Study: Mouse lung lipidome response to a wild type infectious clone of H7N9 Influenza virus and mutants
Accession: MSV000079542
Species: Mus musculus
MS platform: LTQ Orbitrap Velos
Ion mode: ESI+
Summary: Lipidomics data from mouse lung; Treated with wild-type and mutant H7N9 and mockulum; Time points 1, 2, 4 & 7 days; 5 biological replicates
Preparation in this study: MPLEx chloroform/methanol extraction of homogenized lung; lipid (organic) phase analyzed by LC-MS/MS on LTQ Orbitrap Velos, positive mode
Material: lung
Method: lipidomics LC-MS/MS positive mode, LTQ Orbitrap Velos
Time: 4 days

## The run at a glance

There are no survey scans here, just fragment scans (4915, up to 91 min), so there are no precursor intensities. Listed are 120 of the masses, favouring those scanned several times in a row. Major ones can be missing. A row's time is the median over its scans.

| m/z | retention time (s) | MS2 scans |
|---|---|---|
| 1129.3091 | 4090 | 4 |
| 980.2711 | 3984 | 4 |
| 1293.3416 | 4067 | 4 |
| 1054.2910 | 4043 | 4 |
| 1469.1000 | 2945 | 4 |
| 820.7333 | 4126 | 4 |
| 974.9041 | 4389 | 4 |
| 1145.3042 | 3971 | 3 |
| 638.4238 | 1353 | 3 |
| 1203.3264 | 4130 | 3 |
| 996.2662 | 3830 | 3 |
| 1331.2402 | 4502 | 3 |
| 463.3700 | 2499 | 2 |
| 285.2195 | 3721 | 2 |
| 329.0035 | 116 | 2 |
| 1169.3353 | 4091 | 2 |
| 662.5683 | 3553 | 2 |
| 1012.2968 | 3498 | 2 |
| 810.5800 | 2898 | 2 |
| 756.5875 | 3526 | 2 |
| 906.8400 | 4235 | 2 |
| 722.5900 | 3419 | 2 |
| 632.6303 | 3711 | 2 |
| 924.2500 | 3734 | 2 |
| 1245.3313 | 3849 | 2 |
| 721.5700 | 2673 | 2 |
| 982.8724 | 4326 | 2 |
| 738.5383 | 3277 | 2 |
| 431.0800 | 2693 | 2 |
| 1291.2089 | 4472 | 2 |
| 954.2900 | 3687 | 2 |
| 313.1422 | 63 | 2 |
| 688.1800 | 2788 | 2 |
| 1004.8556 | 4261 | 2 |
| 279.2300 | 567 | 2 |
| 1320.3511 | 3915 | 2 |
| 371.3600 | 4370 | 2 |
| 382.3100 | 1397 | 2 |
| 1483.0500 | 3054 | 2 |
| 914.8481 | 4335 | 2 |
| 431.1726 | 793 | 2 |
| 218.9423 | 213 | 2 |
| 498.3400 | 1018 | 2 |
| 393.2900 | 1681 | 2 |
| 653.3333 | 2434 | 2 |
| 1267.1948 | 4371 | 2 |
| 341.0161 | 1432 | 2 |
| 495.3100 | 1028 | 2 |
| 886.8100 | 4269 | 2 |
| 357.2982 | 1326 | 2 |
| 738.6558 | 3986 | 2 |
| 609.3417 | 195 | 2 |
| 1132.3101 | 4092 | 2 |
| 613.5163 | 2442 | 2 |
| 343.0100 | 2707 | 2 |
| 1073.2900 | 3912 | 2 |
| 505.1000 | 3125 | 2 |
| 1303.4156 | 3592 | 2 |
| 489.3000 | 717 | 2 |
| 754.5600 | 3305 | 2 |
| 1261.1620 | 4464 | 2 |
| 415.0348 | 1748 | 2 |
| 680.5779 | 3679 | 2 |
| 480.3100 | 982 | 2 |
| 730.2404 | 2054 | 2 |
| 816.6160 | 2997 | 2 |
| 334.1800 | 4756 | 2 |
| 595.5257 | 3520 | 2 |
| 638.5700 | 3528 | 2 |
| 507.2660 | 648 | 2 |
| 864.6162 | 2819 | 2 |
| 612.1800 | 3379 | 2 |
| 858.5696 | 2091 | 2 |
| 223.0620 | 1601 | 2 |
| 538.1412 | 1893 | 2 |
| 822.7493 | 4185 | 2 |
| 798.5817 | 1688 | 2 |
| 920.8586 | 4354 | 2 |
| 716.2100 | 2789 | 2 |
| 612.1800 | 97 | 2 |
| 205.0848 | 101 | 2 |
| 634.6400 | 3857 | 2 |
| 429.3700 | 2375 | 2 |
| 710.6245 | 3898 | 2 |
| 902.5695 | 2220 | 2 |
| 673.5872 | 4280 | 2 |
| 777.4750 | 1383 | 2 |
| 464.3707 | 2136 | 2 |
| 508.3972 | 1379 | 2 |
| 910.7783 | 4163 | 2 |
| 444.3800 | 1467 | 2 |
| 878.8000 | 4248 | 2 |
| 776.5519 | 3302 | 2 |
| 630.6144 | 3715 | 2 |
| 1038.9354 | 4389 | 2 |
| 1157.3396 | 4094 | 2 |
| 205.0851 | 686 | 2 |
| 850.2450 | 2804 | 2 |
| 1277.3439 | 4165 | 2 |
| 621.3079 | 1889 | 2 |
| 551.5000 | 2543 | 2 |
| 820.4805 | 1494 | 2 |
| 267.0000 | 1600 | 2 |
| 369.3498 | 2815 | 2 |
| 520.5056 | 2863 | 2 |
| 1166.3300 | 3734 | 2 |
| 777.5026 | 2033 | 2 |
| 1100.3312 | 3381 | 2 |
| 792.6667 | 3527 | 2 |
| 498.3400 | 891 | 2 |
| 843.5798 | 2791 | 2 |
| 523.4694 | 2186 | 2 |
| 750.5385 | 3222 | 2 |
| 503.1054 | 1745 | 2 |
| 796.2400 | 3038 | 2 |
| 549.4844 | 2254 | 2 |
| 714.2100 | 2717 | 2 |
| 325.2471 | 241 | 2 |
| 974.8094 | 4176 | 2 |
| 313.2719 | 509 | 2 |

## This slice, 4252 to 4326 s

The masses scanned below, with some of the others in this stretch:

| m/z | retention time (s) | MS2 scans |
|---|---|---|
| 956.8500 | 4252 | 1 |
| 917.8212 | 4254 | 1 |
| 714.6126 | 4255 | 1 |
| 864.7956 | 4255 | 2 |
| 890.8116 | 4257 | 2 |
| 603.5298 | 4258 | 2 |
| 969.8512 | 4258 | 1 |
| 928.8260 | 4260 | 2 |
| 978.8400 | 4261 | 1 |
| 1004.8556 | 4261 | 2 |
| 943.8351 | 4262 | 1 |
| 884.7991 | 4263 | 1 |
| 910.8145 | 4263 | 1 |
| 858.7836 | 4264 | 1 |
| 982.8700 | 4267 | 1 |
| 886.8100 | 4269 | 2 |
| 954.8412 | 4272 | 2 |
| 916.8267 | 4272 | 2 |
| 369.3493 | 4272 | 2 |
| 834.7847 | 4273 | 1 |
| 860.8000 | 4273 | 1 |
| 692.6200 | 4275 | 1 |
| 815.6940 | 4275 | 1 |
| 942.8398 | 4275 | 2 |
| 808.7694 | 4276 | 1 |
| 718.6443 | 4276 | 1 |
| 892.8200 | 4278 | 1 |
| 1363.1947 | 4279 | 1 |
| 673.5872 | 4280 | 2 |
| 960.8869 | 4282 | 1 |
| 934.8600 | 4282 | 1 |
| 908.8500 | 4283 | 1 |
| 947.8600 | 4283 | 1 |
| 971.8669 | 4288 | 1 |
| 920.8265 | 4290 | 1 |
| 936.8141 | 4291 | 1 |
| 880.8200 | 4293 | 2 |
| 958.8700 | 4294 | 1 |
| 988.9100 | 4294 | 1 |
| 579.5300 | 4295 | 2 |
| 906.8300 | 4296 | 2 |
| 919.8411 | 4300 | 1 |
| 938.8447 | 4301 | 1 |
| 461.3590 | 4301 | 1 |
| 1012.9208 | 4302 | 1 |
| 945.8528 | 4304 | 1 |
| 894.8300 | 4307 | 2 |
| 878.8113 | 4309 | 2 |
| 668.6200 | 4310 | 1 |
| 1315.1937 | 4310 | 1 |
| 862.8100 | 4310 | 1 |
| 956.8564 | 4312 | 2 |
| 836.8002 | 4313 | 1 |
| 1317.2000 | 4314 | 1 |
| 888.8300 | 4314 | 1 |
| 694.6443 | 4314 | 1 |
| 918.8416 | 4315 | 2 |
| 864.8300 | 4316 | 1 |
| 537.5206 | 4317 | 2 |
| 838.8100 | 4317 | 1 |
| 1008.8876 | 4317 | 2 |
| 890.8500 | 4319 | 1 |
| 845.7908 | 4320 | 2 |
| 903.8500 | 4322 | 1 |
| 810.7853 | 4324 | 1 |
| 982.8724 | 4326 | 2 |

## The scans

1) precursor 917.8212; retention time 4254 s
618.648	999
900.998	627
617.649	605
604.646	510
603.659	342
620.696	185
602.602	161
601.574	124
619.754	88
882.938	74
Best ion formula, uncertain: C57H109N2O6+. Another ion of the same compound would help confirm this.

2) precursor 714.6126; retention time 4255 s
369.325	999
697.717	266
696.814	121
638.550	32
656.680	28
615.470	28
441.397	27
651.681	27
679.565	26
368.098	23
Best ion formula, uncertain: C49H80NO2+. This scan alone may not settle the call. Much of the strong signal is not assigned to this ion.

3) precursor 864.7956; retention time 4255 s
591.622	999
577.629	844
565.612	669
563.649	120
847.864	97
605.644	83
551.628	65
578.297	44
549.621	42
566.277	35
Ion formula C54H106NO6+; adduct and structure open. This scan alone may not settle the call.

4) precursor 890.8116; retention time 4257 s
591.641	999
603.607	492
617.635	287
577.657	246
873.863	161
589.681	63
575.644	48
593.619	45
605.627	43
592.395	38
Best ion formula, uncertain: C56H108NO6+.
Assigned peaks:
- 603.607 C41H79O2+
- 593.619 C40H81O2+
- 591.641 C41H83O+
- 575.644 C41H83+

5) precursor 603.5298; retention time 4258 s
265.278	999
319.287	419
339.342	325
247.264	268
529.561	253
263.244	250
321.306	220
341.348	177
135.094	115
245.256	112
Ion formula C39H71O4+; adduct and structure open. This scan alone may not settle the call. Much of the strong signal is not assigned to this ion.

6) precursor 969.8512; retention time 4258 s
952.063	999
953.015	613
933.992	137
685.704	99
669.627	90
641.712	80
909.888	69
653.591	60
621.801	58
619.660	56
Best ion formula, uncertain: C61H113N2O6+. Another ion of the same compound would help confirm this. Much of the strong signal is not assigned to this ion.

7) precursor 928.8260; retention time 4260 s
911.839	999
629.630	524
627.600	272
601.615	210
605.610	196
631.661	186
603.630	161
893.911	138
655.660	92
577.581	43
Ion formula C59H110NO6+; adduct and structure open. This scan alone may not settle the call.

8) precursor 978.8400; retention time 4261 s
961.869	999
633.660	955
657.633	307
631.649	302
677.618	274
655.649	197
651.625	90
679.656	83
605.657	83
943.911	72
Best ion formula, uncertain: C63H112NO6+.

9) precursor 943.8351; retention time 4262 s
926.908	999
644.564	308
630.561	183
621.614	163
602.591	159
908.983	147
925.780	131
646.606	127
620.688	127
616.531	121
Best ion formula, uncertain: C59H111N2O6+. Another ion of the same compound would help confirm this.

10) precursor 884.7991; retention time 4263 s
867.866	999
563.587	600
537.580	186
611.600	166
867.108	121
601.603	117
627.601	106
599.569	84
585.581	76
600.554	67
Best ion formula, uncertain: C57H106NO5+. This scan alone may not settle the call.

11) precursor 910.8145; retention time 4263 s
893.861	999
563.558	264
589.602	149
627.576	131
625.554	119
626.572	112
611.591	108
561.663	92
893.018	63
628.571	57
Best ion formula, uncertain: C59H108NO5+. This scan alone may not settle the call.

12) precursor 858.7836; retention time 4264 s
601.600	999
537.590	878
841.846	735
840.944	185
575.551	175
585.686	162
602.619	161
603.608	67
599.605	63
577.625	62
Best ion formula, uncertain: C55H104NO5+. This scan alone may not settle the call.

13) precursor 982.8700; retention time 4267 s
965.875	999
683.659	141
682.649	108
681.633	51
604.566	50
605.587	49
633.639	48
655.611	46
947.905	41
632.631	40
Best ion formula, uncertain: C63H116NO6+. Class: Glycerolipids.
Assigned peaks:
- 965.875 C63H115NO5+•
- 682.649 C46H84NO2+
- 681.633 C43H85O5+
- 604.566 C39H74NO3+

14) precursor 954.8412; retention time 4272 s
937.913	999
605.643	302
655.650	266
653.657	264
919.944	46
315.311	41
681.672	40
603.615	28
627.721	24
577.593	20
Best ion formula, uncertain: C61H112NO6+. Much of the strong signal is not assigned to this ion.

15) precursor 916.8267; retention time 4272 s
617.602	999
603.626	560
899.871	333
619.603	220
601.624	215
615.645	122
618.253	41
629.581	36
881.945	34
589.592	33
Ion formula C58H110NO6+; adduct and structure open. This scan alone may not settle the call.

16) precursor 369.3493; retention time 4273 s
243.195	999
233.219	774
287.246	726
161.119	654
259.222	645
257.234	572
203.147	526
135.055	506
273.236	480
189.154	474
Ion formula C27H45+; adduct and structure open. This scan alone may not settle the call. Much of the strong signal is not assigned to this ion.

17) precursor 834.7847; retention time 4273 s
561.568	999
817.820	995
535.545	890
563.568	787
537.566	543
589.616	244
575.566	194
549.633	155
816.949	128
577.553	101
Best ion formula, uncertain: C53H104NO5+.

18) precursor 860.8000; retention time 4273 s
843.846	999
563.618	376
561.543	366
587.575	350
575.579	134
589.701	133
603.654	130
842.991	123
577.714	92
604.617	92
Best ion formula, uncertain: C55H106NO5+. This scan alone may not settle the call.

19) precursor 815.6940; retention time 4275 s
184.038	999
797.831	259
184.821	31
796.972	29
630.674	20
Ion formula C47H96N2O6P+; adduct and structure open.

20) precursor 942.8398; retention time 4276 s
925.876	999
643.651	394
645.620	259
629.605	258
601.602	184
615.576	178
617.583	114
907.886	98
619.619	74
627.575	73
Best ion formula, uncertain: C60H112NO6+.

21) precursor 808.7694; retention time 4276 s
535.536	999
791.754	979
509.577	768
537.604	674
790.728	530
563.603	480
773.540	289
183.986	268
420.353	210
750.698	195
Best ion formula, uncertain: C51H102NO5+.

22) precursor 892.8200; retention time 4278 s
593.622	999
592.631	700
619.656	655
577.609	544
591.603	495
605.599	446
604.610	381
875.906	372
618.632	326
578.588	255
Ion formula C56H108NO6+; adduct and structure open. What was isolated is the M+2 isotope of that ion.

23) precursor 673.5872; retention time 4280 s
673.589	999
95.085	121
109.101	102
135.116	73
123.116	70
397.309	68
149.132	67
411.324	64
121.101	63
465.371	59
Best ion formula, uncertain: C47H77O2+.
Assigned peaks:
- 673.589 precursor
- 465.371 C32H49O2+
- 411.324 C28H43O2+
- 397.309 C27H41O2+
- 149.132 C11H17+
- 135.116 C10H15+
- 123.116 C9H15+
- 121.101 C9H13+
- 109.101 C8H13+
- 95.085 C7H11+

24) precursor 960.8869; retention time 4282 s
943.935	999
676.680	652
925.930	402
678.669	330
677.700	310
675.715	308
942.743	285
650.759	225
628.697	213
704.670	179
Best ion formula, uncertain: C61H118NO6+.

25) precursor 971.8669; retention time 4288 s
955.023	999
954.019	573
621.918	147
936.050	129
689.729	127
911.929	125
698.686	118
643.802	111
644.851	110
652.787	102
Best ion formula, uncertain: C61H115N2O6+. Another ion of the same compound would help confirm this. Much of the strong signal is not assigned to this ion.

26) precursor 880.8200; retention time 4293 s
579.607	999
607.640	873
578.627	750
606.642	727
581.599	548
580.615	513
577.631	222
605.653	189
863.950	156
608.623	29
Best ion formula, uncertain: C55H108NO6+. What was isolated is the M+2 isotope of that ion.

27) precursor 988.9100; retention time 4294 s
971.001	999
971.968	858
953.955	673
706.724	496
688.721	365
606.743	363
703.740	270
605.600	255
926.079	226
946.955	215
Best ion formula, uncertain: C63H120NO6+. What was isolated is the M+2 isotope of that ion.

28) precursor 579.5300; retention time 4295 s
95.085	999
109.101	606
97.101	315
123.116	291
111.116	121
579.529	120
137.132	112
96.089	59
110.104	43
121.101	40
Best ion formula, uncertain: C37H71O4+.
Assigned peaks:
- 579.529 precursor
- 137.132 C10H17+
- 123.116 C9H15+
- 121.101 C9H13+
- 111.116 C8H15+
- 109.101 C8H13+
- 97.101 C7H13+
- 95.085 C7H11+

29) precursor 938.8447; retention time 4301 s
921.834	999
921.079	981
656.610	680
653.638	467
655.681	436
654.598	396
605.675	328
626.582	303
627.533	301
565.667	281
Best ion formula, uncertain: C61H112NO5+. Another ion of the same compound would help confirm this.

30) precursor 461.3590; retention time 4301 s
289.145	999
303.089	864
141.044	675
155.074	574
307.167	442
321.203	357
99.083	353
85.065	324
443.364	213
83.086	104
Best ion formula, uncertain: C29H49O4+. This scan alone may not settle the call. Much of the strong signal is not assigned to this ion.

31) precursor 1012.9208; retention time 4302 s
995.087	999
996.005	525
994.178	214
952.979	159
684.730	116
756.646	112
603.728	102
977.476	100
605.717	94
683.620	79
Best ion formula, uncertain: C65H122NO6+.

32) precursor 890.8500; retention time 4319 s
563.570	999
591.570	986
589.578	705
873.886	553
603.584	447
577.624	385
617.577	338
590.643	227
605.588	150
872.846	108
Best ion formula, uncertain: C57H112NO5+.

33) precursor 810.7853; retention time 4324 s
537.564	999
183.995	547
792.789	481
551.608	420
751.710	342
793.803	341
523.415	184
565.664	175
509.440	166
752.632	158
Best ion formula, uncertain: C51H104NO5+.

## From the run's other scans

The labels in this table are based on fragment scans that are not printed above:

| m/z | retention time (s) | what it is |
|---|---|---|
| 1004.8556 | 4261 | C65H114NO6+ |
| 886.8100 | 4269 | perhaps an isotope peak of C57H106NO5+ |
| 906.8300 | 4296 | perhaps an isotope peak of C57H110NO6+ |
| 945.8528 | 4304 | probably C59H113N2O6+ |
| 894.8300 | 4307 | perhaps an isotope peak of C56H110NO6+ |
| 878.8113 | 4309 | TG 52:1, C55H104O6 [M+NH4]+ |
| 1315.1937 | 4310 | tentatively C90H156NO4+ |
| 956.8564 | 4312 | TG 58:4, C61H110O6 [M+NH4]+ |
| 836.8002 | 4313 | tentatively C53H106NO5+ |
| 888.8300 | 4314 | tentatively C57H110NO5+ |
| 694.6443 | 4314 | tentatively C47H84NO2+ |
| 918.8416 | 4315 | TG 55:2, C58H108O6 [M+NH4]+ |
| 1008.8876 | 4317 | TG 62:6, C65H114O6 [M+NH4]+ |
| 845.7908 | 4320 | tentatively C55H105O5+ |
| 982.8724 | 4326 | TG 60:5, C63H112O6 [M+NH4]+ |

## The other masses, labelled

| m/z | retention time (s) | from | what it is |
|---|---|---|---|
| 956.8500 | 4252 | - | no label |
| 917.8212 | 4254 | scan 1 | tentatively C57H109N2O6+ |
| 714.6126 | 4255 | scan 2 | tentatively C49H80NO2+ (the spectrum may be mixed) |
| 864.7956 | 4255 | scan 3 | probably C54H106NO6+ |
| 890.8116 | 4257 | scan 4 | tentatively C56H108NO6+ |
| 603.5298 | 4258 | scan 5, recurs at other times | probably C39H71O4+ (the spectrum may be mixed) (perhaps background, or a peak's tail) |
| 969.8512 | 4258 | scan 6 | tentatively C61H113N2O6+ (the spectrum may be mixed) |
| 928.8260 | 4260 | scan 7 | probably C59H110NO6+ |
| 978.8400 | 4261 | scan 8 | tentatively C63H112NO6+ |
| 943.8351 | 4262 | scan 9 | tentatively C59H111N2O6+ |
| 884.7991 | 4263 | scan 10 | tentatively C57H106NO5+ |
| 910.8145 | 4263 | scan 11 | tentatively C59H108NO5+ |
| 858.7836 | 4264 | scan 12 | tentatively C55H104NO5+ |
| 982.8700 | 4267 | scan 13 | tentatively C63H116NO6+ |
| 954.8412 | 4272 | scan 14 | tentatively C61H112NO6+ (the spectrum may be mixed) |
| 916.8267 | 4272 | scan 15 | probably C58H110NO6+ |
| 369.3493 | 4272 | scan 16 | probably C27H45+ (the spectrum may be mixed) |
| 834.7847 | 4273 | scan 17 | tentatively C53H104NO5+ |
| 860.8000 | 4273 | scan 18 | tentatively C55H106NO5+ |
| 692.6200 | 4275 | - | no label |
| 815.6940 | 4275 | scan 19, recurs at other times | probably C47H96N2O6P+ (perhaps background, or a peak's tail) |
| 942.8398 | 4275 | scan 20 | tentatively C60H112NO6+ |
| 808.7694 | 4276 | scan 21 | tentatively C51H102NO5+ |
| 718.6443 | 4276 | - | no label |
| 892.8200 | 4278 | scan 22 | perhaps an isotope peak of C56H108NO6+ |
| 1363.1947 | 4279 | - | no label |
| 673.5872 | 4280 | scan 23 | tentatively C47H77O2+ |
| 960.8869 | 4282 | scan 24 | tentatively C61H118NO6+ |
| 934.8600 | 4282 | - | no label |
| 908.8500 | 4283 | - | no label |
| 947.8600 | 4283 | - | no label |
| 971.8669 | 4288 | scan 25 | tentatively C61H115N2O6+ (the spectrum may be mixed) |
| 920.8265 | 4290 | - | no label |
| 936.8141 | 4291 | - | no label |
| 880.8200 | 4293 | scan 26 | perhaps an isotope peak of C55H108NO6+ |
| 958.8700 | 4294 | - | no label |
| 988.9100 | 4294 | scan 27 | perhaps an isotope peak of C63H120NO6+ |
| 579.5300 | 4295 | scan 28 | tentatively C37H71O4+ |
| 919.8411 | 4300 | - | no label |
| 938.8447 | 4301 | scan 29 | tentatively C61H112NO5+ |
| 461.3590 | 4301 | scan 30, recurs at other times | tentatively C29H49O4+ (the spectrum may be mixed) (perhaps background, or a peak's tail) |
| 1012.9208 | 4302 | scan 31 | tentatively C65H122NO6+ |
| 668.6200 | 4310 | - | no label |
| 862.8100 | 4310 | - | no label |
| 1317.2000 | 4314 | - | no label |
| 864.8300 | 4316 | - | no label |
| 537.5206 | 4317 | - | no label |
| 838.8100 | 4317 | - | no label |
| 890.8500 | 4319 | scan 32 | tentatively C57H112NO5+ |
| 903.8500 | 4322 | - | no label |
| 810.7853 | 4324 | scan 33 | tentatively C51H104NO5+ |